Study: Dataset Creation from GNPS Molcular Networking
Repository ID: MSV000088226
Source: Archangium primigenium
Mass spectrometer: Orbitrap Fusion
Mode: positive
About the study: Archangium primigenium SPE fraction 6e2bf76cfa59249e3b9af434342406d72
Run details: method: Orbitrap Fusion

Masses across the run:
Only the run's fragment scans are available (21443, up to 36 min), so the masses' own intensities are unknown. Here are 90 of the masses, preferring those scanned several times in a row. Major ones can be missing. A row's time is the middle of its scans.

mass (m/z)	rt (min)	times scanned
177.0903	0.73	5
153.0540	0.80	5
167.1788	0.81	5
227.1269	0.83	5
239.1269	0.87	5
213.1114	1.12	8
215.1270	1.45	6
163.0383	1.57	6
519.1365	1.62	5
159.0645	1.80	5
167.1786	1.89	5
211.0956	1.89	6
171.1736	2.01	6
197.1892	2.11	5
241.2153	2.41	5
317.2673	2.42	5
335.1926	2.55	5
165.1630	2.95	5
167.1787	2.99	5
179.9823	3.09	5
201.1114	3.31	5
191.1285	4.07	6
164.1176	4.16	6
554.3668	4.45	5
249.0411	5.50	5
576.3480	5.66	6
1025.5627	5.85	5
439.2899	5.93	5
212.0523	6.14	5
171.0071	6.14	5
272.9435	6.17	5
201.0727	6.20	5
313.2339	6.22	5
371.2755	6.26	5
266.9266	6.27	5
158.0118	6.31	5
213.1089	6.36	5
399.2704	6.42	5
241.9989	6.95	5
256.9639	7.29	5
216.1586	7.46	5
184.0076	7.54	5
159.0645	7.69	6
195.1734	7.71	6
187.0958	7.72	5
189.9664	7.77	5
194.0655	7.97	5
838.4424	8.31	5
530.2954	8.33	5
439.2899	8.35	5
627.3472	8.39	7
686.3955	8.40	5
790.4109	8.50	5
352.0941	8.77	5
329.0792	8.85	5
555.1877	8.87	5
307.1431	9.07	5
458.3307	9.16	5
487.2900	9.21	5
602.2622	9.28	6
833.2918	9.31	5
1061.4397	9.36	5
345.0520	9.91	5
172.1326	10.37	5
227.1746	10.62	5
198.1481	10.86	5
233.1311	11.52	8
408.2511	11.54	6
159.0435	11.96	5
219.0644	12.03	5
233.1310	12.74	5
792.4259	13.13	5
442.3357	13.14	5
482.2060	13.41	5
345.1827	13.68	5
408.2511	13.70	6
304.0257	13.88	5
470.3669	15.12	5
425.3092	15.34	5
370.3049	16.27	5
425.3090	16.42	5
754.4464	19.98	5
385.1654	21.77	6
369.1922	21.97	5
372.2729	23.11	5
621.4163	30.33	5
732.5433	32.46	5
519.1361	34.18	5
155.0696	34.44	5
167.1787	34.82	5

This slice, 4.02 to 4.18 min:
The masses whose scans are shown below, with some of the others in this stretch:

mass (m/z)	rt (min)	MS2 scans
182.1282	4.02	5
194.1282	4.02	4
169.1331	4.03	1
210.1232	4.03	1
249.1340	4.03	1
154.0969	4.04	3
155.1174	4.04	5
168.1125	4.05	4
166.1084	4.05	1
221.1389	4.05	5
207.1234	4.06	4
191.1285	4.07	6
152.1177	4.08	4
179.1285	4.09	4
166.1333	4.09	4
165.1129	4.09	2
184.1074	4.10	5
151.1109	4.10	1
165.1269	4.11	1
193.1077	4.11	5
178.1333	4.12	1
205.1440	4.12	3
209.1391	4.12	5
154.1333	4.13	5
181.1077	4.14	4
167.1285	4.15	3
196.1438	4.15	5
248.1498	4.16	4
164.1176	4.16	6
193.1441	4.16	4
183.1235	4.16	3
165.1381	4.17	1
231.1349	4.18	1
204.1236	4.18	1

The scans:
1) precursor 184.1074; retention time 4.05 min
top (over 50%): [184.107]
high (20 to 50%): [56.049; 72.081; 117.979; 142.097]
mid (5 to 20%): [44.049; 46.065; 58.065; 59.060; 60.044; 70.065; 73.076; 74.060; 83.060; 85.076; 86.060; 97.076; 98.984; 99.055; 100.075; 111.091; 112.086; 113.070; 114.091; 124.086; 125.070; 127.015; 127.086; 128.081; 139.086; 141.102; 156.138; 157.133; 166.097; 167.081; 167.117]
Composition C8H14N3O2+; not identified further. Estimated probability 0.99.
Annotated peaks:
m/z 44.049 C2H6N+
m/z 46.065 C2H8N+
m/z 56.049 C3H6N+
m/z 58.065 C3H8N+
m/z 59.060 C2H7N2+
m/z 60.044 C2H6NO+
m/z 70.065 C4H8N+
m/z 72.081 C4H10N+
m/z 73.076 C3H9N2+
m/z 74.060 C3H8NO+
m/z 83.060 C4H7N2+
m/z 85.076 C4H9N2+
m/z 86.060 C4H8NO+
m/z 97.076 C5H9N2+
m/z 99.055 C4H7N2O+
m/z 100.075 C5H10NO+
m/z 111.091 C6H11N2+
m/z 112.086 C5H10N3+
m/z 113.070 C5H9N2O+
m/z 114.091 C6H12NO+
m/z 124.086 C6H10N3+
m/z 125.070 C6H9N2O+
m/z 127.086 C6H11N2O+
m/z 128.081 C5H10N3O+
m/z 139.086 C7H11N2O+
m/z 141.102 C7H13N2O+
m/z 142.097 C6H12N3O+
m/z 166.097 C8H12N3O+
m/z 167.081 C8H11N2O2+
m/z 184.107 C8H14N3O2+ precursor

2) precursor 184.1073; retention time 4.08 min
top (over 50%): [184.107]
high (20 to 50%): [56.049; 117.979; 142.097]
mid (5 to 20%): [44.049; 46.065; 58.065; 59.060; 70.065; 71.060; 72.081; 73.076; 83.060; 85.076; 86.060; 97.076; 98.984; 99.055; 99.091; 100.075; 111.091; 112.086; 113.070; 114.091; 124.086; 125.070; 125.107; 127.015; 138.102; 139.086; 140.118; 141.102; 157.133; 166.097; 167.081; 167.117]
Composition C8H14N3O2+; not identified further. Estimated probability 0.99.
Annotated peaks:
m/z 44.049 C2H6N+
m/z 46.065 C2H8N+
m/z 56.049 C3H6N+
m/z 58.065 C3H8N+
m/z 59.060 C2H7N2+
m/z 70.065 C4H8N+
m/z 71.060 C3H7N2+
m/z 72.081 C4H10N+
m/z 73.076 C3H9N2+
m/z 83.060 C4H7N2+
m/z 85.076 C4H9N2+
m/z 86.060 C4H8NO+
m/z 97.076 C5H9N2+
m/z 99.055 C4H7N2O+
m/z 99.091 C5H11N2+
m/z 100.075 C5H10NO+
m/z 111.091 C6H11N2+
m/z 112.086 C5H10N3+
m/z 113.070 C5H9N2O+
m/z 114.091 C6H12NO+
m/z 124.086 C6H10N3+
m/z 125.070 C6H9N2O+
m/z 125.107 C7H13N2+
m/z 138.102 C7H12N3+
m/z 139.086 C7H11N2O+
m/z 140.118 C7H14N3+
m/z 141.102 C7H13N2O+
m/z 142.097 C6H12N3O+
m/z 166.097 C8H12N3O+
m/z 167.081 C8H11N2O2+
m/z 184.107 C8H14N3O2+ precursor

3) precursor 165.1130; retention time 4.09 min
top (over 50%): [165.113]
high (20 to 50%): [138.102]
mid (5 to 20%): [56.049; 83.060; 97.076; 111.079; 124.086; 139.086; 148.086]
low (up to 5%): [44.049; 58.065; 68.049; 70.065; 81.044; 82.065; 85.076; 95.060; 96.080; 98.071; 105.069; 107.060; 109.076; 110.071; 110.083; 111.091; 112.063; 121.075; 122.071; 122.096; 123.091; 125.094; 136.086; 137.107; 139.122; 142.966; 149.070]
Composition C8H13N4+; not identified further. Estimated probability 1.00.
Annotated peaks:
m/z 44.049 C2H6N+
m/z 56.049 C3H6N+
m/z 58.065 C3H8N+
m/z 68.049 C4H6N+
m/z 70.065 C4H8N+
m/z 81.044 C4H5N2+
m/z 82.065 C5H8N+
m/z 83.060 C4H7N2+
m/z 85.076 C4H9N2+
m/z 95.060 C5H7N2+
m/z 96.080 C6H10N+
m/z 97.076 C5H9N2+
m/z 98.071 C4H8N3+
m/z 107.060 C6H7N2+
m/z 109.076 C6H9N2+
m/z 110.071 C5H8N3+
m/z 111.091 C6H11N2+
m/z 121.075 C7H9N2+
m/z 122.071 C6H8N3+
m/z 123.091 C7H11N2+
m/z 124.086 C6H10N3+
m/z 136.086 C7H10N3+
m/z 138.102 C7H12N3+
m/z 148.086 C8H10N3+
m/z 165.113 C8H13N4+ precursor

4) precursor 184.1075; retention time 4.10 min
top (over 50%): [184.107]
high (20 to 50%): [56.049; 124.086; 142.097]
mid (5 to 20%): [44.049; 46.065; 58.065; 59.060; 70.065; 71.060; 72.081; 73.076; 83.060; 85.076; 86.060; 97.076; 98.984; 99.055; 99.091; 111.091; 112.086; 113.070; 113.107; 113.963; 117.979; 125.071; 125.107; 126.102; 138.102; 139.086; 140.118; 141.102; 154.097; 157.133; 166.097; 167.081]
Composition C8H14N3O2+; not identified further. Estimated probability 0.99.
Annotated peaks:
m/z 44.049 C2H6N+
m/z 46.065 C2H8N+
m/z 56.049 C3H6N+
m/z 58.065 C3H8N+
m/z 59.060 C2H7N2+
m/z 70.065 C4H8N+
m/z 71.060 C3H7N2+
m/z 72.081 C4H10N+
m/z 73.076 C3H9N2+
m/z 83.060 C4H7N2+
m/z 85.076 C4H9N2+
m/z 86.060 C4H8NO+
m/z 97.076 C5H9N2+
m/z 99.055 C4H7N2O+
m/z 99.091 C5H11N2+
m/z 111.091 C6H11N2+
m/z 112.086 C5H10N3+
m/z 113.070 C5H9N2O+
m/z 113.107 C6H13N2+
m/z 124.086 C6H10N3+
m/z 125.071 C6H9N2O+
m/z 125.107 C7H13N2+
m/z 126.102 C6H12N3+
m/z 138.102 C7H12N3+
m/z 139.086 C7H11N2O+
m/z 140.118 C7H14N3+
m/z 141.102 C7H13N2O+
m/z 142.097 C6H12N3O+
m/z 154.097 C7H12N3O+
m/z 166.097 C8H12N3O+
m/z 167.081 C8H11N2O2+
m/z 184.107 C8H14N3O2+ precursor

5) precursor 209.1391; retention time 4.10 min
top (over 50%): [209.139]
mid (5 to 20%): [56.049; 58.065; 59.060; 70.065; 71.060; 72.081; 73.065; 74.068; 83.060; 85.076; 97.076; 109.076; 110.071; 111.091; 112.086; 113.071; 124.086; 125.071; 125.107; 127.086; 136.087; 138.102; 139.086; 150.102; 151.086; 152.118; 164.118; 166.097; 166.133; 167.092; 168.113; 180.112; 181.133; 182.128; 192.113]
Composition C10H17N4O+; not identified further. This ion alone may not settle the call. Estimated probability 0.92.
Annotated peaks:
m/z 56.049 C3H6N+
m/z 58.065 C3H8N+
m/z 59.060 C2H7N2+
m/z 70.065 C4H8N+
m/z 71.060 C3H7N2+
m/z 72.081 C4H10N+
m/z 73.065 C4H9O+
m/z 83.060 C4H7N2+
m/z 85.076 C4H9N2+
m/z 97.076 C5H9N2+
m/z 109.076 C6H9N2+
m/z 110.071 C5H8N3+
m/z 111.091 C6H11N2+
m/z 112.086 C5H10N3+
m/z 113.071 C5H9N2O+
m/z 124.086 C6H10N3+
m/z 125.071 C6H9N2O+
m/z 125.107 C7H13N2+
m/z 127.086 C6H11N2O+
m/z 136.087 C7H10N3+
m/z 138.102 C7H12N3+
m/z 139.086 C7H11N2O+
m/z 150.102 C8H12N3+
m/z 151.086 C8H11N2O+
m/z 152.118 C8H14N3+
m/z 164.118 C9H14N3+
m/z 166.097 C8H12N3O+
m/z 166.133 C9H16N3+
m/z 167.092 C7H11N4O+
m/z 168.113 C8H14N3O+
m/z 180.112 C9H14N3O+
m/z 182.128 C9H16N3O+
m/z 192.113 C10H14N3O+
m/z 209.139 C10H17N4O+ precursor

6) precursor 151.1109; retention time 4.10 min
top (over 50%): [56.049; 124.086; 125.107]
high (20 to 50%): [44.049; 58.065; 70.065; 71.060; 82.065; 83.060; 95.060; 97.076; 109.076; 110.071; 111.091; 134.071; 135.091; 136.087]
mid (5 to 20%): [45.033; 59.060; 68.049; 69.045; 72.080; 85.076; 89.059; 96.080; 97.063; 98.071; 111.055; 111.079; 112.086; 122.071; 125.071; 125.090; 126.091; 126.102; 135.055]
By mass alone: 136.087 C7H10N3+, 135.091 C8H11N2+, 124.086 C6H10N3+, 122.071 C6H8N3+, 112.086 C5H10N3+, 111.091 C6H11N2+, 110.071 C5H8N3+, 109.076 C6H9N2+, 98.071 C4H8N3+, 97.076 C5H9N2+, 96.080 C6H10N+, 95.060 C5H7N2+, 85.076 C4H9N2+, 83.060 C4H7N2+, 82.065 C5H8N+, 45.033 C2H5O+. Possible markers: 110.071 (histidine immonium).

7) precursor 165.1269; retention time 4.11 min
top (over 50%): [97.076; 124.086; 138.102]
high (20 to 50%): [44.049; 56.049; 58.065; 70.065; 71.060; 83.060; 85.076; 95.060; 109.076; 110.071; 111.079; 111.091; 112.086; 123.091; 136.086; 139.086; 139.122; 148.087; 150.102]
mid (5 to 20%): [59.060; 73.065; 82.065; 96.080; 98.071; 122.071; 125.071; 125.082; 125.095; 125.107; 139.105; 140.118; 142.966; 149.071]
By mass alone: 150.102 C8H12N3+, 138.102 C7H12N3+, 136.086 C7H10N3+, 125.107 C7H13N2+, 124.086 C6H10N3+, 123.091 C7H11N2+, 122.071 C6H8N3+, 112.086 C5H10N3+, 111.091 C6H11N2+, 110.071 C5H8N3+, 109.076 C6H9N2+, 98.071 C4H8N3+, 97.076 C5H9N2+, 96.080 C6H10N+, 95.060 C5H7N2+, 73.065 C4H9O+. Possible markers: 110.071 (histidine immonium).

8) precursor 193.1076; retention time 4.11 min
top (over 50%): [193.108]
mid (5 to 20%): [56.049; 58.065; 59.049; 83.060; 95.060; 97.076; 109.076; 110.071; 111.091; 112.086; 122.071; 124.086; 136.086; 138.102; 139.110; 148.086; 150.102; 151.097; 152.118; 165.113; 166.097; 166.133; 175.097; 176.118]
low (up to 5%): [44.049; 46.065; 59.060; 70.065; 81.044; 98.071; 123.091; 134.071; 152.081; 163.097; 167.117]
Ion formula probably C9H13N4O+. The call may need more than this one scan. Estimated probability 0.78.
Annotated peaks:
m/z 44.049 C2H6N+
m/z 46.065 C2H8N+
m/z 56.049 C3H6N+
m/z 58.065 C3H8N+
m/z 59.049 C3H7O+
m/z 59.060 C2H7N2+
m/z 70.065 C4H8N+
m/z 81.044 C4H5N2+
m/z 83.060 C4H7N2+
m/z 95.060 C5H7N2+
m/z 97.076 C5H9N2+
m/z 98.071 C4H8N3+
m/z 109.076 C6H9N2+
m/z 110.071 C5H8N3+
m/z 111.091 C6H11N2+
m/z 112.086 C5H10N3+
m/z 122.071 C6H8N3+
m/z 123.091 C7H11N2+
m/z 124.086 C6H10N3+
m/z 134.071 C7H8N3+
m/z 136.086 C7H10N3+
m/z 138.102 C7H12N3+
m/z 148.086 C8H10N3+
m/z 150.102 C8H12N3+
m/z 151.097 C7H11N4+
m/z 152.081 C7H10N3O+
m/z 163.097 C8H11N4+
m/z 165.113 C8H13N4+
m/z 166.097 C8H12N3O+
m/z 175.097 C9H11N4+
m/z 193.108 C9H13N4O+ precursor

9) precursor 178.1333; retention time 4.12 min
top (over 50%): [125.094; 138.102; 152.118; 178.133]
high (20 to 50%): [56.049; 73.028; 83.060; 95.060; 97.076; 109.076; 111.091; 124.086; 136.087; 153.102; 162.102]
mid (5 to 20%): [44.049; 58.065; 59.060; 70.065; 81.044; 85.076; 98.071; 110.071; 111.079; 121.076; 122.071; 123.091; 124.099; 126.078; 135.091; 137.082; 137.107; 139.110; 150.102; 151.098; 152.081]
Ion formula probably C10H16N3+. The call may need more than this one scan. Estimated probability 0.82.
Annotated peaks:
m/z 44.049 C2H6N+
m/z 56.049 C3H6N+
m/z 58.065 C3H8N+
m/z 59.060 C2H7N2+
m/z 70.065 C4H8N+
m/z 81.044 C4H5N2+
m/z 83.060 C4H7N2+
m/z 85.076 C4H9N2+
m/z 95.060 C5H7N2+
m/z 97.076 C5H9N2+
m/z 98.071 C4H8N3+
m/z 109.076 C6H9N2+
m/z 110.071 C5H8N3+
m/z 111.091 C6H11N2+
m/z 121.076 C7H9N2+
m/z 122.071 C6H8N3+
m/z 123.091 C7H11N2+
m/z 124.086 C6H10N3+
m/z 135.091 C8H11N2+
m/z 136.087 C7H10N3+
m/z 137.107 C8H13N2+
m/z 138.102 C7H12N3+
m/z 150.102 C8H12N3+
m/z 152.118 C8H14N3+
m/z 162.102 C9H12N3+
m/z 178.133 C10H16N3+ precursor

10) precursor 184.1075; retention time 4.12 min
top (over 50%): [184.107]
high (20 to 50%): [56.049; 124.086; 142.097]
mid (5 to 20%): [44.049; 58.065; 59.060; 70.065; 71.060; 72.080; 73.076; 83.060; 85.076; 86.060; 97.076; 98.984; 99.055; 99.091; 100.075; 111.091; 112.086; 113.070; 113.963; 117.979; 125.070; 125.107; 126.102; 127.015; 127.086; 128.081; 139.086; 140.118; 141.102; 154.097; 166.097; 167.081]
Composition C8H14N3O2+; not identified further. Estimated probability 0.99.
Annotated peaks:
m/z 44.049 C2H6N+
m/z 56.049 C3H6N+
m/z 58.065 C3H8N+
m/z 59.060 C2H7N2+
m/z 70.065 C4H8N+
m/z 71.060 C3H7N2+
m/z 72.080 C4H10N+
m/z 73.076 C3H9N2+
m/z 83.060 C4H7N2+
m/z 85.076 C4H9N2+
m/z 86.060 C4H8NO+
m/z 97.076 C5H9N2+
m/z 99.055 C4H7N2O+
m/z 99.091 C5H11N2+
m/z 100.075 C5H10NO+
m/z 111.091 C6H11N2+
m/z 112.086 C5H10N3+
m/z 113.070 C5H9N2O+
m/z 124.086 C6H10N3+
m/z 125.070 C6H9N2O+
m/z 125.107 C7H13N2+
m/z 126.102 C6H12N3+
m/z 127.086 C6H11N2O+
m/z 128.081 C5H10N3O+
m/z 139.086 C7H11N2O+
m/z 140.118 C7H14N3+
m/z 141.102 C7H13N2O+
m/z 142.097 C6H12N3O+
m/z 154.097 C7H12N3O+
m/z 166.097 C8H12N3O+
m/z 167.081 C8H11N2O2+
m/z 184.107 C8H14N3O2+ precursor

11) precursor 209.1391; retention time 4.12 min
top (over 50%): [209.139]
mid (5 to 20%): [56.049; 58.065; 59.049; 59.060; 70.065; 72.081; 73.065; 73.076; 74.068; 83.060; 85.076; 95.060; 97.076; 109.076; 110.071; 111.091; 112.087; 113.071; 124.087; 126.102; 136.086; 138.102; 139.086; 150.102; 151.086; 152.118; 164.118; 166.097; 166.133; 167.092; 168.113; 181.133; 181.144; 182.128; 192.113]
Ion formula probably C10H17N4O+. This ion alone may not settle the call. Estimated probability 0.89.
Annotated peaks:
m/z 56.049 C3H6N+
m/z 58.065 C3H8N+
m/z 59.049 C3H7O+
m/z 59.060 C2H7N2+
m/z 70.065 C4H8N+
m/z 72.081 C4H10N+
m/z 73.065 C4H9O+
m/z 73.076 C3H9N2+
m/z 83.060 C4H7N2+
m/z 85.076 C4H9N2+
m/z 95.060 C5H7N2+
m/z 97.076 C5H9N2+
m/z 109.076 C6H9N2+
m/z 110.071 C5H8N3+
m/z 111.091 C6H11N2+
m/z 112.087 C5H10N3+
m/z 113.071 C5H9N2O+
m/z 124.087 C6H10N3+
m/z 126.102 C6H12N3+
m/z 136.086 C7H10N3+
m/z 138.102 C7H12N3+
m/z 139.086 C7H11N2O+
m/z 150.102 C8H12N3+
m/z 151.086 C8H11N2O+
m/z 152.118 C8H14N3+
m/z 164.118 C9H14N3+
m/z 166.097 C8H12N3O+
m/z 166.133 C9H16N3+
m/z 167.092 C7H11N4O+
m/z 168.113 C8H14N3O+
m/z 181.144 C9H17N4+
m/z 182.128 C9H16N3O+
m/z 192.113 C10H14N3O+
m/z 209.139 C10H17N4O+ precursor

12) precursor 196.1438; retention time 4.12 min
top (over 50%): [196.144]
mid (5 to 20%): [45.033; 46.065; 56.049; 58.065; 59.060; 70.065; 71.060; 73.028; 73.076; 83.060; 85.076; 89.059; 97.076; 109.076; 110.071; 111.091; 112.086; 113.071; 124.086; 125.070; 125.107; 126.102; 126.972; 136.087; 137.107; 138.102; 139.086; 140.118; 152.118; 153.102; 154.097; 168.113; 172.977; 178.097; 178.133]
Composition C10H18N3O+; not identified further. This ion alone may not settle the call. Estimated probability 0.96.
Annotated peaks:
m/z 45.033 C2H5O+
m/z 46.065 C2H8N+
m/z 56.049 C3H6N+
m/z 58.065 C3H8N+
m/z 59.060 C2H7N2+
m/z 70.065 C4H8N+
m/z 71.060 C3H7N2+
m/z 73.076 C3H9N2+
m/z 83.060 C4H7N2+
m/z 85.076 C4H9N2+
m/z 97.076 C5H9N2+
m/z 109.076 C6H9N2+
m/z 110.071 C5H8N3+
m/z 111.091 C6H11N2+
m/z 112.086 C5H10N3+
m/z 113.071 C5H9N2O+
m/z 124.086 C6H10N3+
m/z 125.070 C6H9N2O+
m/z 125.107 C7H13N2+
m/z 126.102 C6H12N3+
m/z 136.087 C7H10N3+
m/z 137.107 C8H13N2+
m/z 138.102 C7H12N3+
m/z 139.086 C7H11N2O+
m/z 140.118 C7H14N3+
m/z 152.118 C8H14N3+
m/z 153.102 C8H13N2O+
m/z 154.097 C7H12N3O+
m/z 168.113 C8H14N3O+
m/z 178.133 C10H16N3+
m/z 196.144 C10H18N3O+ precursor

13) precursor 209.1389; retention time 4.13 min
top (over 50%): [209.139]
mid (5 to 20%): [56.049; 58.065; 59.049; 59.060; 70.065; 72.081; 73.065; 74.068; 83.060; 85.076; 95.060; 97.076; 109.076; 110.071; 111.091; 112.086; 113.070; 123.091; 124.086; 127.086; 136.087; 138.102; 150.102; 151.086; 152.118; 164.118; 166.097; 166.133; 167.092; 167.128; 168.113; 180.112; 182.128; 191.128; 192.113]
Composition C10H17N4O+; not identified further. This ion alone may not settle the call. Estimated probability 0.92.
Annotated peaks:
m/z 56.049 C3H6N+
m/z 58.065 C3H8N+
m/z 59.049 C3H7O+
m/z 59.060 C2H7N2+
m/z 70.065 C4H8N+
m/z 72.081 C4H10N+
m/z 73.065 C4H9O+
m/z 83.060 C4H7N2+
m/z 85.076 C4H9N2+
m/z 95.060 C5H7N2+
m/z 97.076 C5H9N2+
m/z 109.076 C6H9N2+
m/z 110.071 C5H8N3+
m/z 111.091 C6H11N2+
m/z 112.086 C5H10N3+
m/z 113.070 C5H9N2O+
m/z 123.091 C7H11N2+
m/z 124.086 C6H10N3+
m/z 127.086 C6H11N2O+
m/z 136.087 C7H10N3+
m/z 138.102 C7H12N3+
m/z 150.102 C8H12N3+
m/z 151.086 C8H11N2O+
m/z 152.118 C8H14N3+
m/z 164.118 C9H14N3+
m/z 166.097 C8H12N3O+
m/z 166.133 C9H16N3+
m/z 167.092 C7H11N4O+
m/z 167.128 C8H15N4+
m/z 168.113 C8H14N3O+
m/z 180.112 C9H14N3O+
m/z 182.128 C9H16N3O+
m/z 191.128 C10H15N4+
m/z 192.113 C10H14N3O+
m/z 209.139 C10H17N4O+ precursor

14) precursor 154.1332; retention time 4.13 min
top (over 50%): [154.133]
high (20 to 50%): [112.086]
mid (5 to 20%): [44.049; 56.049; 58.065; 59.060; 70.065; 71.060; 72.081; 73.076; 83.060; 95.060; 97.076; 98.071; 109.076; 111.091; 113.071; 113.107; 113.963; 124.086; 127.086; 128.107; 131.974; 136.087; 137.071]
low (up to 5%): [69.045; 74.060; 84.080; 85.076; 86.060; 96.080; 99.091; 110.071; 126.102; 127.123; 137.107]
Composition C8H16N3+; not identified further. Estimated probability 0.96.
Annotated peaks:
m/z 44.049 C2H6N+
m/z 56.049 C3H6N+
m/z 58.065 C3H8N+
m/z 59.060 C2H7N2+
m/z 69.045 C3H5N2+
m/z 70.065 C4H8N+
m/z 71.060 C3H7N2+
m/z 72.081 C4H10N+
m/z 73.076 C3H9N2+
m/z 83.060 C4H7N2+
m/z 84.080 C5H10N+
m/z 85.076 C4H9N2+
m/z 95.060 C5H7N2+
m/z 96.080 C6H10N+
m/z 97.076 C5H9N2+
m/z 98.071 C4H8N3+
m/z 99.091 C5H11N2+
m/z 109.076 C6H9N2+
m/z 110.071 C5H8N3+
m/z 111.091 C6H11N2+
m/z 112.086 C5H10N3+
m/z 113.107 C6H13N2+
m/z 124.086 C6H10N3+
m/z 126.102 C6H12N3+
m/z 127.123 C7H15N2+
m/z 137.107 C8H13N2+
m/z 154.133 C8H16N3+ precursor

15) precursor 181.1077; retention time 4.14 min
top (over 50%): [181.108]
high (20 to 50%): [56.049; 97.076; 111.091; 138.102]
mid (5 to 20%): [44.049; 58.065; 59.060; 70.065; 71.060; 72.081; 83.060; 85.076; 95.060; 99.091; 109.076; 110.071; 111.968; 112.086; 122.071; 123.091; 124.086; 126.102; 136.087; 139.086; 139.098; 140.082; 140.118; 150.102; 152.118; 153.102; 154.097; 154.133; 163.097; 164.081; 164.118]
Ion formula probably C8H13N4O+. Estimated probability 0.88.
Annotated peaks:
m/z 44.049 C2H6N+
m/z 56.049 C3H6N+
m/z 58.065 C3H8N+
m/z 59.060 C2H7N2+
m/z 70.065 C4H8N+
m/z 71.060 C3H7N2+
m/z 72.081 C4H10N+
m/z 83.060 C4H7N2+
m/z 85.076 C4H9N2+
m/z 95.060 C5H7N2+
m/z 97.076 C5H9N2+
m/z 99.091 C5H11N2+
m/z 109.076 C6H9N2+
m/z 110.071 C5H8N3+
m/z 111.091 C6H11N2+
m/z 112.086 C5H10N3+
m/z 122.071 C6H8N3+
m/z 123.091 C7H11N2+
m/z 124.086 C6H10N3+
m/z 126.102 C6H12N3+
m/z 136.087 C7H10N3+
m/z 138.102 C7H12N3+
m/z 139.086 C7H11N2O+
m/z 139.098 C6H11N4+
m/z 140.082 C6H10N3O+
m/z 154.097 C7H12N3O+
m/z 163.097 C8H11N4+
m/z 164.081 C8H10N3O+
m/z 181.108 C8H13N4O+ precursor

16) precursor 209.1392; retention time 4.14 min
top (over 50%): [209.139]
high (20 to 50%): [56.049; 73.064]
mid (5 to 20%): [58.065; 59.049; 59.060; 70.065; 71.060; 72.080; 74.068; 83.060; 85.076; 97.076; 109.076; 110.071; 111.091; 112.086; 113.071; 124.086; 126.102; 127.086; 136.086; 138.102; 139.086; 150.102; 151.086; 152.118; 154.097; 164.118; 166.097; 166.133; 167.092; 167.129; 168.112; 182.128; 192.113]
Ion formula probably C10H17N4O+. This ion alone may not settle the call. Estimated probability 0.79.
Annotated peaks:
m/z 56.049 C3H6N+
m/z 58.065 C3H8N+
m/z 59.049 C3H7O+
m/z 59.060 C2H7N2+
m/z 70.065 C4H8N+
m/z 71.060 C3H7N2+
m/z 72.080 C4H10N+
m/z 73.064 C4H9O+
m/z 83.060 C4H7N2+
m/z 85.076 C4H9N2+
m/z 97.076 C5H9N2+
m/z 109.076 C6H9N2+
m/z 110.071 C5H8N3+
m/z 111.091 C6H11N2+
m/z 112.086 C5H10N3+
m/z 113.071 C5H9N2O+
m/z 124.086 C6H10N3+
m/z 126.102 C6H12N3+
m/z 127.086 C6H11N2O+
m/z 136.086 C7H10N3+
m/z 138.102 C7H12N3+
m/z 139.086 C7H11N2O+
m/z 150.102 C8H12N3+
m/z 151.086 C8H11N2O+
m/z 152.118 C8H14N3+
m/z 154.097 C7H12N3O+
m/z 164.118 C9H14N3+
m/z 166.097 C8H12N3O+
m/z 166.133 C9H16N3+
m/z 167.092 C7H11N4O+
m/z 167.129 C8H15N4+
m/z 168.112 C8H14N3O+
m/z 182.128 C9H16N3O+
m/z 192.113 C10H14N3O+
m/z 209.139 C10H17N4O+ precursor

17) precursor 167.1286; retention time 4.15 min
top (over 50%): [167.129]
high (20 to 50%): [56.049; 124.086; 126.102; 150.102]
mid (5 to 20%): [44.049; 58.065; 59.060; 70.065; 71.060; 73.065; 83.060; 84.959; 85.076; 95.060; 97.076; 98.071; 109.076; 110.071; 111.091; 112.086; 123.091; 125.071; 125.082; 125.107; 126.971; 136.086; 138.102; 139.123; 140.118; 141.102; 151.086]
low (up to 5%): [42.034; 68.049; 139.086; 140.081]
Ion formula probably C8H15N4+. Estimated probability 0.86.
Annotated peaks:
m/z 42.034 C2H4N+
m/z 44.049 C2H6N+
m/z 56.049 C3H6N+
m/z 58.065 C3H8N+
m/z 59.060 C2H7N2+
m/z 68.049 C4H6N+
m/z 70.065 C4H8N+
m/z 71.060 C3H7N2+
m/z 83.060 C4H7N2+
m/z 85.076 C4H9N2+
m/z 95.060 C5H7N2+
m/z 97.076 C5H9N2+
m/z 98.071 C4H8N3+
m/z 109.076 C6H9N2+
m/z 110.071 C5H8N3+
m/z 111.091 C6H11N2+
m/z 112.086 C5H10N3+
m/z 123.091 C7H11N2+
m/z 124.086 C6H10N3+
m/z 125.082 C5H9N4+
m/z 125.107 C7H13N2+
m/z 126.102 C6H12N3+
m/z 136.086 C7H10N3+
m/z 138.102 C7H12N3+
m/z 140.118 C7H14N3+
m/z 150.102 C8H12N3+
m/z 167.129 C8H15N4+ precursor

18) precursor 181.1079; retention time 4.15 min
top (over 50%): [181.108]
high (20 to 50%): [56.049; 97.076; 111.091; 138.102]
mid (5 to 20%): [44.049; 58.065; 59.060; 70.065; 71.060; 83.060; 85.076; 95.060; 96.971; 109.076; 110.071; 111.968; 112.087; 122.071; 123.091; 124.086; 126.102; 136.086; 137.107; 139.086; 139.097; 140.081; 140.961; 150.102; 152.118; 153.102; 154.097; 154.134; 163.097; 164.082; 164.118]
Ion formula probably C8H13N4O+. Estimated probability 0.88.
Annotated peaks:
m/z 44.049 C2H6N+
m/z 56.049 C3H6N+
m/z 58.065 C3H8N+
m/z 59.060 C2H7N2+
m/z 70.065 C4H8N+
m/z 71.060 C3H7N2+
m/z 83.060 C4H7N2+
m/z 85.076 C4H9N2+
m/z 95.060 C5H7N2+
m/z 97.076 C5H9N2+
m/z 109.076 C6H9N2+
m/z 110.071 C5H8N3+
m/z 111.091 C6H11N2+
m/z 112.087 C5H10N3+
m/z 122.071 C6H8N3+
m/z 123.091 C7H11N2+
m/z 124.086 C6H10N3+
m/z 126.102 C6H12N3+
m/z 136.086 C7H10N3+
m/z 138.102 C7H12N3+
m/z 139.086 C7H11N2O+
m/z 139.097 C6H11N4+
m/z 140.081 C6H10N3O+
m/z 154.097 C7H12N3O+
m/z 163.097 C8H11N4+
m/z 164.082 C8H10N3O+
m/z 181.108 C8H13N4O+ precursor

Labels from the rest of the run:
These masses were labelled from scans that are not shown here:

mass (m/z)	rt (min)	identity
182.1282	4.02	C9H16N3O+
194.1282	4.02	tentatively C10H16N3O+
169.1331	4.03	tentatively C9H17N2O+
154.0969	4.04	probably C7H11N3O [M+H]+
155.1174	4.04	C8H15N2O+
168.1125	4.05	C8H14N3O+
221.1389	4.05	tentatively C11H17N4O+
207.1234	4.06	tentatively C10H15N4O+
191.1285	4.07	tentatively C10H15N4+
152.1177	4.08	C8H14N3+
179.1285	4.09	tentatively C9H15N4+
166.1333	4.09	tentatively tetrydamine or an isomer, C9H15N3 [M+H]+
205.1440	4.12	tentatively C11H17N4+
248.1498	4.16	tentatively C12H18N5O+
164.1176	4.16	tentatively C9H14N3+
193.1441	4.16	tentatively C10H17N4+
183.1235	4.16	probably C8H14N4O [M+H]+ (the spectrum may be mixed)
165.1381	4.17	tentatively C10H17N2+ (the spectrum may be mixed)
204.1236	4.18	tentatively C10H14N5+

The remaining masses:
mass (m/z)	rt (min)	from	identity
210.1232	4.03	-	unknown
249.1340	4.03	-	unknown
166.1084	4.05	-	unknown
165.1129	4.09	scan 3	C8H13N4+
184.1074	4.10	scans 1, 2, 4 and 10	C8H14N3O2+
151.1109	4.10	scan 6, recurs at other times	unknown (perhaps background, or a peak's tail)
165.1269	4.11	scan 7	unknown
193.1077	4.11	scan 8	tentatively C9H13N4O+
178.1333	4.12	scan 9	tentatively C10H16N3+
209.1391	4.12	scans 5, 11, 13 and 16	probably C10H17N4O+
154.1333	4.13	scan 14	C8H16N3+
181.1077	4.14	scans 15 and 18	tentatively C8H13N4O+
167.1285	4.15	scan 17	tentatively C8H15N4+
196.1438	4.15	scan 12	probably C10H18N3O+
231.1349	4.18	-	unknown